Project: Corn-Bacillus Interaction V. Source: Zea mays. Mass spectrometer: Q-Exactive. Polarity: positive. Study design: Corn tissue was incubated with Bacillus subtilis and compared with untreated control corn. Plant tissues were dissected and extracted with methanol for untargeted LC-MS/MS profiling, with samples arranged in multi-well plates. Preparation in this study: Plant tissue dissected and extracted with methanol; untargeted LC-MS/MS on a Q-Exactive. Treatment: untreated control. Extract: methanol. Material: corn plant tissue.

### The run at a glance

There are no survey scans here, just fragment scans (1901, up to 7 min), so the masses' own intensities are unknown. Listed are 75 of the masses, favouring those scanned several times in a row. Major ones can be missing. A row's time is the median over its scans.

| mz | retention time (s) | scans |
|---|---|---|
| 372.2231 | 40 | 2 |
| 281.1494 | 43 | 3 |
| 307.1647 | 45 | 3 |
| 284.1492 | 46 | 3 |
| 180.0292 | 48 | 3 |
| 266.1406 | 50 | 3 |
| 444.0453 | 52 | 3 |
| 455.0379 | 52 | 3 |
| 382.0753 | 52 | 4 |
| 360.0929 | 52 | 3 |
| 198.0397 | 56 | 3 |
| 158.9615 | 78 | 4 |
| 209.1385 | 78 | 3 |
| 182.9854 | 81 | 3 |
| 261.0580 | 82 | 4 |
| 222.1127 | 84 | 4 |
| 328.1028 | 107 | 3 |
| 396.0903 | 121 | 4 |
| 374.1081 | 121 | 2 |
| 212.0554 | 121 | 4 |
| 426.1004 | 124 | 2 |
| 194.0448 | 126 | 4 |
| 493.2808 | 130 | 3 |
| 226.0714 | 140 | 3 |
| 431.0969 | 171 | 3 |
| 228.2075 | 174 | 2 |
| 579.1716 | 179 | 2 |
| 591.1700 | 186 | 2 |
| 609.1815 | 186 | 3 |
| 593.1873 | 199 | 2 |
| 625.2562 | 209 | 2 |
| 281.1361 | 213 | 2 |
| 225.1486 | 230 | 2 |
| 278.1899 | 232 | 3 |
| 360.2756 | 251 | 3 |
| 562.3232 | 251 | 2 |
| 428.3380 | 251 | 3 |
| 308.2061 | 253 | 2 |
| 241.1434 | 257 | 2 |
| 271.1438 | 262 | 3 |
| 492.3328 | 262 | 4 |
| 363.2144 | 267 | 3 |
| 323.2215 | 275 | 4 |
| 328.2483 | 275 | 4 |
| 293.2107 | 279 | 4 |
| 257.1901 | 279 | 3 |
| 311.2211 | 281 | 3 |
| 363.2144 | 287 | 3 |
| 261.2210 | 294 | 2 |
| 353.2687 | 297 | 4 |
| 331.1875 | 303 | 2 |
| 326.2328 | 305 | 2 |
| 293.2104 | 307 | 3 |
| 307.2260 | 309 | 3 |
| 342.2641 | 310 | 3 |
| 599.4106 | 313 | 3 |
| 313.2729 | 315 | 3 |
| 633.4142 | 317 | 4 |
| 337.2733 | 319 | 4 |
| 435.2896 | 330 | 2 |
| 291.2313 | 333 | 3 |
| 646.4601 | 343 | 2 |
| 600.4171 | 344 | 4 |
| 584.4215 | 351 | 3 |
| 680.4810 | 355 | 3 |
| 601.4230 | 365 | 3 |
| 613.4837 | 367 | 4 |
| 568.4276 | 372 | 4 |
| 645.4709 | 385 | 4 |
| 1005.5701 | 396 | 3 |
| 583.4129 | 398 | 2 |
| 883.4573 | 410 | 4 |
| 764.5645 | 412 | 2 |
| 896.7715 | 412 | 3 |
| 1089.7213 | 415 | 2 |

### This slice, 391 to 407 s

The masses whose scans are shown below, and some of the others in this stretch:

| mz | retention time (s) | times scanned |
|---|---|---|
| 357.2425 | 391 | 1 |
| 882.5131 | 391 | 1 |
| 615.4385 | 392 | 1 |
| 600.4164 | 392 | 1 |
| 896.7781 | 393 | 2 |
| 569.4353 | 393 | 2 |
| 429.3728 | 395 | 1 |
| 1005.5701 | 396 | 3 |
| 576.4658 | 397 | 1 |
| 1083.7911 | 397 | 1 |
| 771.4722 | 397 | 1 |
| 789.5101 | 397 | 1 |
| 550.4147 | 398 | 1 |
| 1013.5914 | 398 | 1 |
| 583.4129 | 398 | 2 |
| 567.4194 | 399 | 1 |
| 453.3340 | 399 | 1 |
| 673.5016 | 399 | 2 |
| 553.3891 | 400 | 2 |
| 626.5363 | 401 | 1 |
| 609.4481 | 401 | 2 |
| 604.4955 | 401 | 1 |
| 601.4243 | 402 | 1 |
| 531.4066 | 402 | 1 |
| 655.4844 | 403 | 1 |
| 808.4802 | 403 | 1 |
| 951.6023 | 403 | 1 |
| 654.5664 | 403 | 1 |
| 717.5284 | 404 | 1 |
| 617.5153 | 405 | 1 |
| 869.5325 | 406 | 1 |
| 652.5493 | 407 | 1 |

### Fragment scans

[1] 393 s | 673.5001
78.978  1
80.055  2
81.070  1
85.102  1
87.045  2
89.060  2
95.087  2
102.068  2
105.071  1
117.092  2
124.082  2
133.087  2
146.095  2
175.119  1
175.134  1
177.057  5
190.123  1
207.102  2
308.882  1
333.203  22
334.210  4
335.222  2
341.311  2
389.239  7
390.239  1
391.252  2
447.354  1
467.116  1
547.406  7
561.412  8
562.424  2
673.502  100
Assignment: Ion formula probably C39H70NaO7+. Another ion of the same compound would help confirm this.
Annotated peaks: 78.978: C2NaO2+ | 81.070: C6H9+ | 85.102: C6H13+ | 87.045: C4H7O2+ | 105.071: C8H9+ | 207.102: C12H15O3+ | 333.203: C18H30NaO4+ | 335.222: C20H31O4+ | 673.502: C39H70NaO7+ precursor

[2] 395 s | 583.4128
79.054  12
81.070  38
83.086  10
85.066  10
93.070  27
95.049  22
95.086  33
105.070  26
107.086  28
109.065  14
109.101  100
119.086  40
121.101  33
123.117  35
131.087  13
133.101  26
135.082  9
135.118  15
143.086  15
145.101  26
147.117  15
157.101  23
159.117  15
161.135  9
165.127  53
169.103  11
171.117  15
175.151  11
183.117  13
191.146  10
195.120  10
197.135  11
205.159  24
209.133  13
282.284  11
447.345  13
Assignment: Ion formula probably C40H55O3+. A better scan would help confirm this.
Annotated peaks: 79.054: C6H7+ | 81.070: C6H9+ | 83.086: C6H11+ | 85.066: C5H9O+ | 93.070: C7H9+ | 95.049: C6H7O+ | 95.086: C7H11+ | 105.070: C8H9+ | 107.086: C8H11+ | 109.065: C7H9O+ | 109.101: C8H13+ | 119.086: C9H11+ | 123.117: C9H15+ | 133.101: C10H13+ | 143.086: C11H11+ | 145.101: C11H13+ | 147.117: C11H15+ | 157.101: C12H13+ | 159.117: C12H15+ | 165.127: C11H17O+ | 171.117: C13H15+ | 183.117: C14H15+ | 205.159: C14H21O+ | 209.133: C16H17+

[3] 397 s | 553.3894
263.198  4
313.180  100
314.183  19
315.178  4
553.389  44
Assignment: C30H58NaO5S+; most likely C30H58O5S as [M+Na]+. No structure assigned.
Ranked candidates for C30H58O5S [M+Na]+: 37% Didodecyl 3,3'-sulphinylbispropionate, CCCCCCCCCCCCOC(=O)CC[S+]([O-])CCC(=O)OCCCCCCCCCCCC | 63% something else
Annotated peaks: 263.198: C15H28NaO2+ | 313.180: C15H30NaO3S+ | 553.389: C30H58NaO5S+ precursor

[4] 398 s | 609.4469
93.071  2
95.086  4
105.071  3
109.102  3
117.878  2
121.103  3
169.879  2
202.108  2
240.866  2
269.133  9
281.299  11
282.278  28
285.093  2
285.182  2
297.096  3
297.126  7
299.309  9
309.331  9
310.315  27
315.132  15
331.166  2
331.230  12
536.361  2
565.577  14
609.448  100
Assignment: Ion formula probably C37H62NaO5+. Another ion of the same compound would help confirm this. Some main peaks are unassigned, so the spectrum may be mixed.

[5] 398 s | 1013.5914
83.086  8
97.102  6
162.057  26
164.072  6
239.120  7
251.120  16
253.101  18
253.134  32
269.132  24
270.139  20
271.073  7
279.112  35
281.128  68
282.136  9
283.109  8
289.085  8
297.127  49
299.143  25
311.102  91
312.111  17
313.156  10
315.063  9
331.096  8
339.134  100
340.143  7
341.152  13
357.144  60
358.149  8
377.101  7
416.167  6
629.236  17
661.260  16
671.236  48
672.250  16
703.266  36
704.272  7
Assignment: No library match. No formula scored well. By mass alone: 97.102 C7H13+, 83.086 C6H11+.

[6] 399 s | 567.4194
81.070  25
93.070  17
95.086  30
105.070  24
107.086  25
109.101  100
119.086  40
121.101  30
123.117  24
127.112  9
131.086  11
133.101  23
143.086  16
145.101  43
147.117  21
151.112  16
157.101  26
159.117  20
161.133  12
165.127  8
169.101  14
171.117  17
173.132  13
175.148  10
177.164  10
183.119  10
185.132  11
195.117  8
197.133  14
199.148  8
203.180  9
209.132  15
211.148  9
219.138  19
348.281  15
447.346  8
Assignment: C40H55O2+; most likely C40H54O2 as [M+H]+. No structure assigned. Class: Prenol lipids.
Annotated peaks: 81.070: C6H9+ | 93.070: C7H9+ | 95.086: C7H11+ | 105.070: C8H9+ | 107.086: C8H11+ | 109.101: C8H13+ | 119.086: C9H11+ | 123.117: C9H15+ | 127.112: C8H15O+ | 131.086: C10H11+ | 133.101: C10H13+ | 143.086: C11H11+ | 145.101: C11H13+ | 147.117: C11H15+ | 151.112: C10H15O+ | 157.101: C12H13+ | 159.117: C12H15+ | 161.133: C12H17+ | 165.127: C11H17O+ | 169.101: C13H13+ | 171.117: C13H15+ | 173.132: C13H17+ | 175.148: C13H19+ | 177.164: C13H21+ | 185.132: C14H17+ | 195.117: C15H15+ | 197.133: C15H17+ | 199.148: C15H19+ | 203.180: C15H23+ | 209.132: C16H17+ | 211.148: C16H19+ | 219.138: C14H19O2+ | 348.281: C26H36+•

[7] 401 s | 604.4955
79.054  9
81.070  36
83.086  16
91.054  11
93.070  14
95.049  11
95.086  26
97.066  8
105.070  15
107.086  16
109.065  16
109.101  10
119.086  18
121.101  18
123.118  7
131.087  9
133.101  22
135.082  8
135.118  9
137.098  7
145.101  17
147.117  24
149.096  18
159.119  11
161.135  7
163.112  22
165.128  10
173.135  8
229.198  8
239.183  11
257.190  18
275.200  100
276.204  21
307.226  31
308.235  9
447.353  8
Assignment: Ion formula probably C37H66NO5+. A better scan would help confirm this.
Annotated peaks: 79.054: C6H7+ | 81.070: C6H9+ | 83.086: C6H11+ | 91.054: C7H7+ | 93.070: C7H9+ | 95.049: C6H7O+ | 95.086: C7H11+ | 97.066: C6H9O+ | 105.070: C8H9+ | 107.086: C8H11+ | 109.065: C7H9O+ | 109.101: C8H13+ | 119.086: C9H11+ | 133.101: C10H13+ | 145.101: C11H13+ | 147.117: C11H15+ | 149.096: C10H13O+ | 163.112: C11H15O+ | 165.128: C11H17O+ | 257.190: C18H25O+ | 275.200: C18H27O2+ | 307.226: C19H31O3+

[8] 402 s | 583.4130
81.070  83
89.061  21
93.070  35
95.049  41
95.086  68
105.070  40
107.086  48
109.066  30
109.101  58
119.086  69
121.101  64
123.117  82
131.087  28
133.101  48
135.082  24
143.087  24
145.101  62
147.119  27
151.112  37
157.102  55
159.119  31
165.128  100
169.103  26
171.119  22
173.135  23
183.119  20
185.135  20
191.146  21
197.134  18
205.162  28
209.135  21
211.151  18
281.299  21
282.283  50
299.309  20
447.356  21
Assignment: Ion formula probably C40H55O3+. A better scan would help confirm this.
Annotated peaks: 81.070: C6H9+ | 93.070: C7H9+ | 95.049: C6H7O+ | 95.086: C7H11+ | 105.070: C8H9+ | 107.086: C8H11+ | 109.101: C8H13+ | 119.086: C9H11+ | 123.117: C9H15+ | 133.101: C10H13+ | 145.101: C11H13+ | 151.112: C10H15O+ | 157.102: C12H13+ | 165.128: C11H17O+

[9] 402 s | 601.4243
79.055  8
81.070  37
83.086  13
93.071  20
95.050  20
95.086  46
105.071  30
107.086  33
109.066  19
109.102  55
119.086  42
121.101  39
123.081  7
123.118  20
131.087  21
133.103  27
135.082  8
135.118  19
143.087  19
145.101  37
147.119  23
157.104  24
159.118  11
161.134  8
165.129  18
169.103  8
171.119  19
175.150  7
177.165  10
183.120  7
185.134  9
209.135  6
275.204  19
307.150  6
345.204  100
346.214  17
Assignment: Composition C40H57O4+; not identified further. Class: Prenol lipids.
Annotated peaks: 79.055: C6H7+ | 81.070: C6H9+ | 83.086: C6H11+ | 93.071: C7H9+ | 95.050: C6H7O+ | 95.086: C7H11+ | 107.086: C8H11+ | 109.102: C8H13+ | 119.086: C9H11+ | 123.081: C8H11O+ | 145.101: C11H13+ | 159.118: C12H15+ | 307.150: C24H19+ | 345.204: C21H29O4+ | 346.214: C21H30O4+•

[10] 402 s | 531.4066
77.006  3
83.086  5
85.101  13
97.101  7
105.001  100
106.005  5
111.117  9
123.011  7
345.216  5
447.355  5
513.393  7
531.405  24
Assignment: Appears at about the same time as scan 3, and together they fit one molecule, C30H58O5S, as [M+Na]+ there and [M+H]+ here. The ion is then C30H59O5S+.
Ranked candidates for C30H58O5S [M+H]+: 44% Didodecyl 3,3'-sulphinylbispropionate, CCCCCCCCCCCCOC(=O)CC[S+]([O-])CCC(=O)OCCCCCCCCCCCC | 4% CCCCCCCCCCCCOC(=O)CCSCCC(=O)OCCCCCCC(O)CCCCC | 3% CCCCCCCCCCCCOC(=O)CCSCC(O)C(=O)OCCCCCCCCCCCC | 3% CCCCCCCCCCCCOC(=O)CCSCCC(=O)OCCCCCCCCCCCCO (in silico) | 46% something else
Annotated peaks: 83.086: C6H11+ | 85.101: C6H13+ | 97.101: C7H13+ | 105.001: C3H5O2S+ | 111.117: C8H15+ | 123.011: C3H7O3S+ | 531.405: C30H59O5S+ precursor

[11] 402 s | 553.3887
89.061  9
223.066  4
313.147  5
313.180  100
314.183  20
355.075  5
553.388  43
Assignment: Ion formula probably C30H58NaO5S+.
Ranked candidates for C30H58O5S [M+Na]+: 37% Didodecyl 3,3'-sulphinylbispropionate, CCCCCCCCCCCCOC(=O)CC[S+]([O-])CCC(=O)OCCCCCCCCCCCC | 63% something else
Annotated peaks: 313.180: C15H30NaO3S+ | 553.388: C30H58NaO5S+ precursor

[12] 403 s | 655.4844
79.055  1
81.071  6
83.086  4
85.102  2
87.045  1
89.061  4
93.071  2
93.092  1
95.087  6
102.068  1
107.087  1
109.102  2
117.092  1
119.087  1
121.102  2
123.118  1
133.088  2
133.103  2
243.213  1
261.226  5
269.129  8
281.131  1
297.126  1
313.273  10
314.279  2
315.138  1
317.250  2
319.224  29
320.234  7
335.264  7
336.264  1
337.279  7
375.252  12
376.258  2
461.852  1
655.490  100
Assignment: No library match. No formula scored well. By mass alone: 95.087 C7H11+, 93.071 C7H9+, 85.102 C6H13+, 83.086 C6H11+, 81.071 C6H9+.

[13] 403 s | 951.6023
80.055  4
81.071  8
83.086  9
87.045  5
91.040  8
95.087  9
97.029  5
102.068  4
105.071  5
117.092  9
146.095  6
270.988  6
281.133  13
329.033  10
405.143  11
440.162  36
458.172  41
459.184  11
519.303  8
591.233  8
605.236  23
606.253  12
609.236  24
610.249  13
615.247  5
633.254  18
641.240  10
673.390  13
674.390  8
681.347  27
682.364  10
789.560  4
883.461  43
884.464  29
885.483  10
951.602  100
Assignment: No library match. No formula scored well. By mass alone: 97.029 C5H5O2+, 95.087 C7H11+, 91.040 C3H7O3+, 87.045 C4H7O2+, 83.086 C6H11+, 81.071 C6H9+.

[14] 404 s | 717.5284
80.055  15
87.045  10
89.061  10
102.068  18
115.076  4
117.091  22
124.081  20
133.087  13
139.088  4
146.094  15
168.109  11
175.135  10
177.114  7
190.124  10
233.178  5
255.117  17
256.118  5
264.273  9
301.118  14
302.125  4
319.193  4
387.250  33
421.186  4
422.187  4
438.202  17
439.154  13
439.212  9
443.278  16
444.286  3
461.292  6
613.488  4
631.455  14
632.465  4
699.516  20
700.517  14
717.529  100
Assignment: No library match. No formula scored well. Mass differences fit H2O to 699.516. By mass alone: 115.076 C6H11O2+, 89.061 C4H9O2+, 87.045 C4H7O2+. Commonly read as 89.061 (polyethylene glycol unit), though other structures fit.

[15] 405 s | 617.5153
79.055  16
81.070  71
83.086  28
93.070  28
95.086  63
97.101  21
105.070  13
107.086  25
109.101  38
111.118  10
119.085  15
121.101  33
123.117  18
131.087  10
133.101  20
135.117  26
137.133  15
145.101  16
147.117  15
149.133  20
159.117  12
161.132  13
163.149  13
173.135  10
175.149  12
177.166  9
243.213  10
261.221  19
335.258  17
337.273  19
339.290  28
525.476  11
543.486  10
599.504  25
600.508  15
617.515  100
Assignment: Ion formula probably C39H69O5+.
Annotated peaks: 79.055: C6H7+ | 81.070: C6H9+ | 83.086: C6H11+ | 93.070: C7H9+ | 95.086: C7H11+ | 97.101: C7H13+ | 105.070: C8H9+ | 107.086: C8H11+ | 109.101: C8H13+ | 119.085: C9H11+ | 123.117: C9H15+ | 133.101: C10H13+ | 135.117: C10H15+ | 137.133: C10H17+ | 145.101: C11H13+ | 147.117: C11H15+ | 149.133: C11H17+ | 159.117: C12H15+ | 161.132: C12H17+ | 163.149: C12H19+ | 175.149: C13H19+ | 261.221: C18H29O+ | 335.258: C21H35O3+ | 337.273: C21H37O3+ | 339.290: C21H39O3+ | 599.504: C39H67O4+ (H2O lost) | 600.508: C39H68O4+• | 617.515: C39H69O5+ precursor

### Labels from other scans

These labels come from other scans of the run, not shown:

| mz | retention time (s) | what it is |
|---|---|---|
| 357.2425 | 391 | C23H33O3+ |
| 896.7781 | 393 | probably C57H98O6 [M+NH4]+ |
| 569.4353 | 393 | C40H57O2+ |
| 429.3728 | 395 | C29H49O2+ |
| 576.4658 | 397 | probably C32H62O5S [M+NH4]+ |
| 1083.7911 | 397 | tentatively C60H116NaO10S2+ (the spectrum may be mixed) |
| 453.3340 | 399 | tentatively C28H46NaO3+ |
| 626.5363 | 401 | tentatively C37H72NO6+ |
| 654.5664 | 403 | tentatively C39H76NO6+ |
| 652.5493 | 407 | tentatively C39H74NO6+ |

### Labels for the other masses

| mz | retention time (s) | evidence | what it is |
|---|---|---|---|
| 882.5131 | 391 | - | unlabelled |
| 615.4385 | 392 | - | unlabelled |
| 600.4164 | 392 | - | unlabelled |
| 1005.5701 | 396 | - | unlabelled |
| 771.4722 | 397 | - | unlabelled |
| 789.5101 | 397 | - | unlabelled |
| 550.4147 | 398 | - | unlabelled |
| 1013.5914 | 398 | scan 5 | unlabelled |
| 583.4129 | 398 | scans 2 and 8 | tentatively C40H55O3+ |
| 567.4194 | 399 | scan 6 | probably C40H54O2 [M+H]+ |
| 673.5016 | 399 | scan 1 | tentatively C39H70NaO7+ |
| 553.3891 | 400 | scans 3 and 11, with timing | probably [M+Na]+ of the molecule that gives 531.4066 (C30H58O5S) |
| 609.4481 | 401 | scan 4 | tentatively C37H62NaO5+ (the spectrum may be mixed) |
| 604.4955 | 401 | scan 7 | tentatively C37H66NO5+ |
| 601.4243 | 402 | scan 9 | C40H57O4+ |
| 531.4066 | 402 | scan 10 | probably C30H58O5S [M+H]+ |
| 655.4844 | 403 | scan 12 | unlabelled |
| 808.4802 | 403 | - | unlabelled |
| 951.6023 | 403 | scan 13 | unlabelled |
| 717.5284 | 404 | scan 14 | unlabelled |
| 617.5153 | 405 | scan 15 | tentatively C39H69O5+ |
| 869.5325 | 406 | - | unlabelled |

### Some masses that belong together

- At 402 s, 2 masses probably come from one molecule, C30H58O5S: 531.4066 [M+H]+ and 553.3891 [M+Na]+.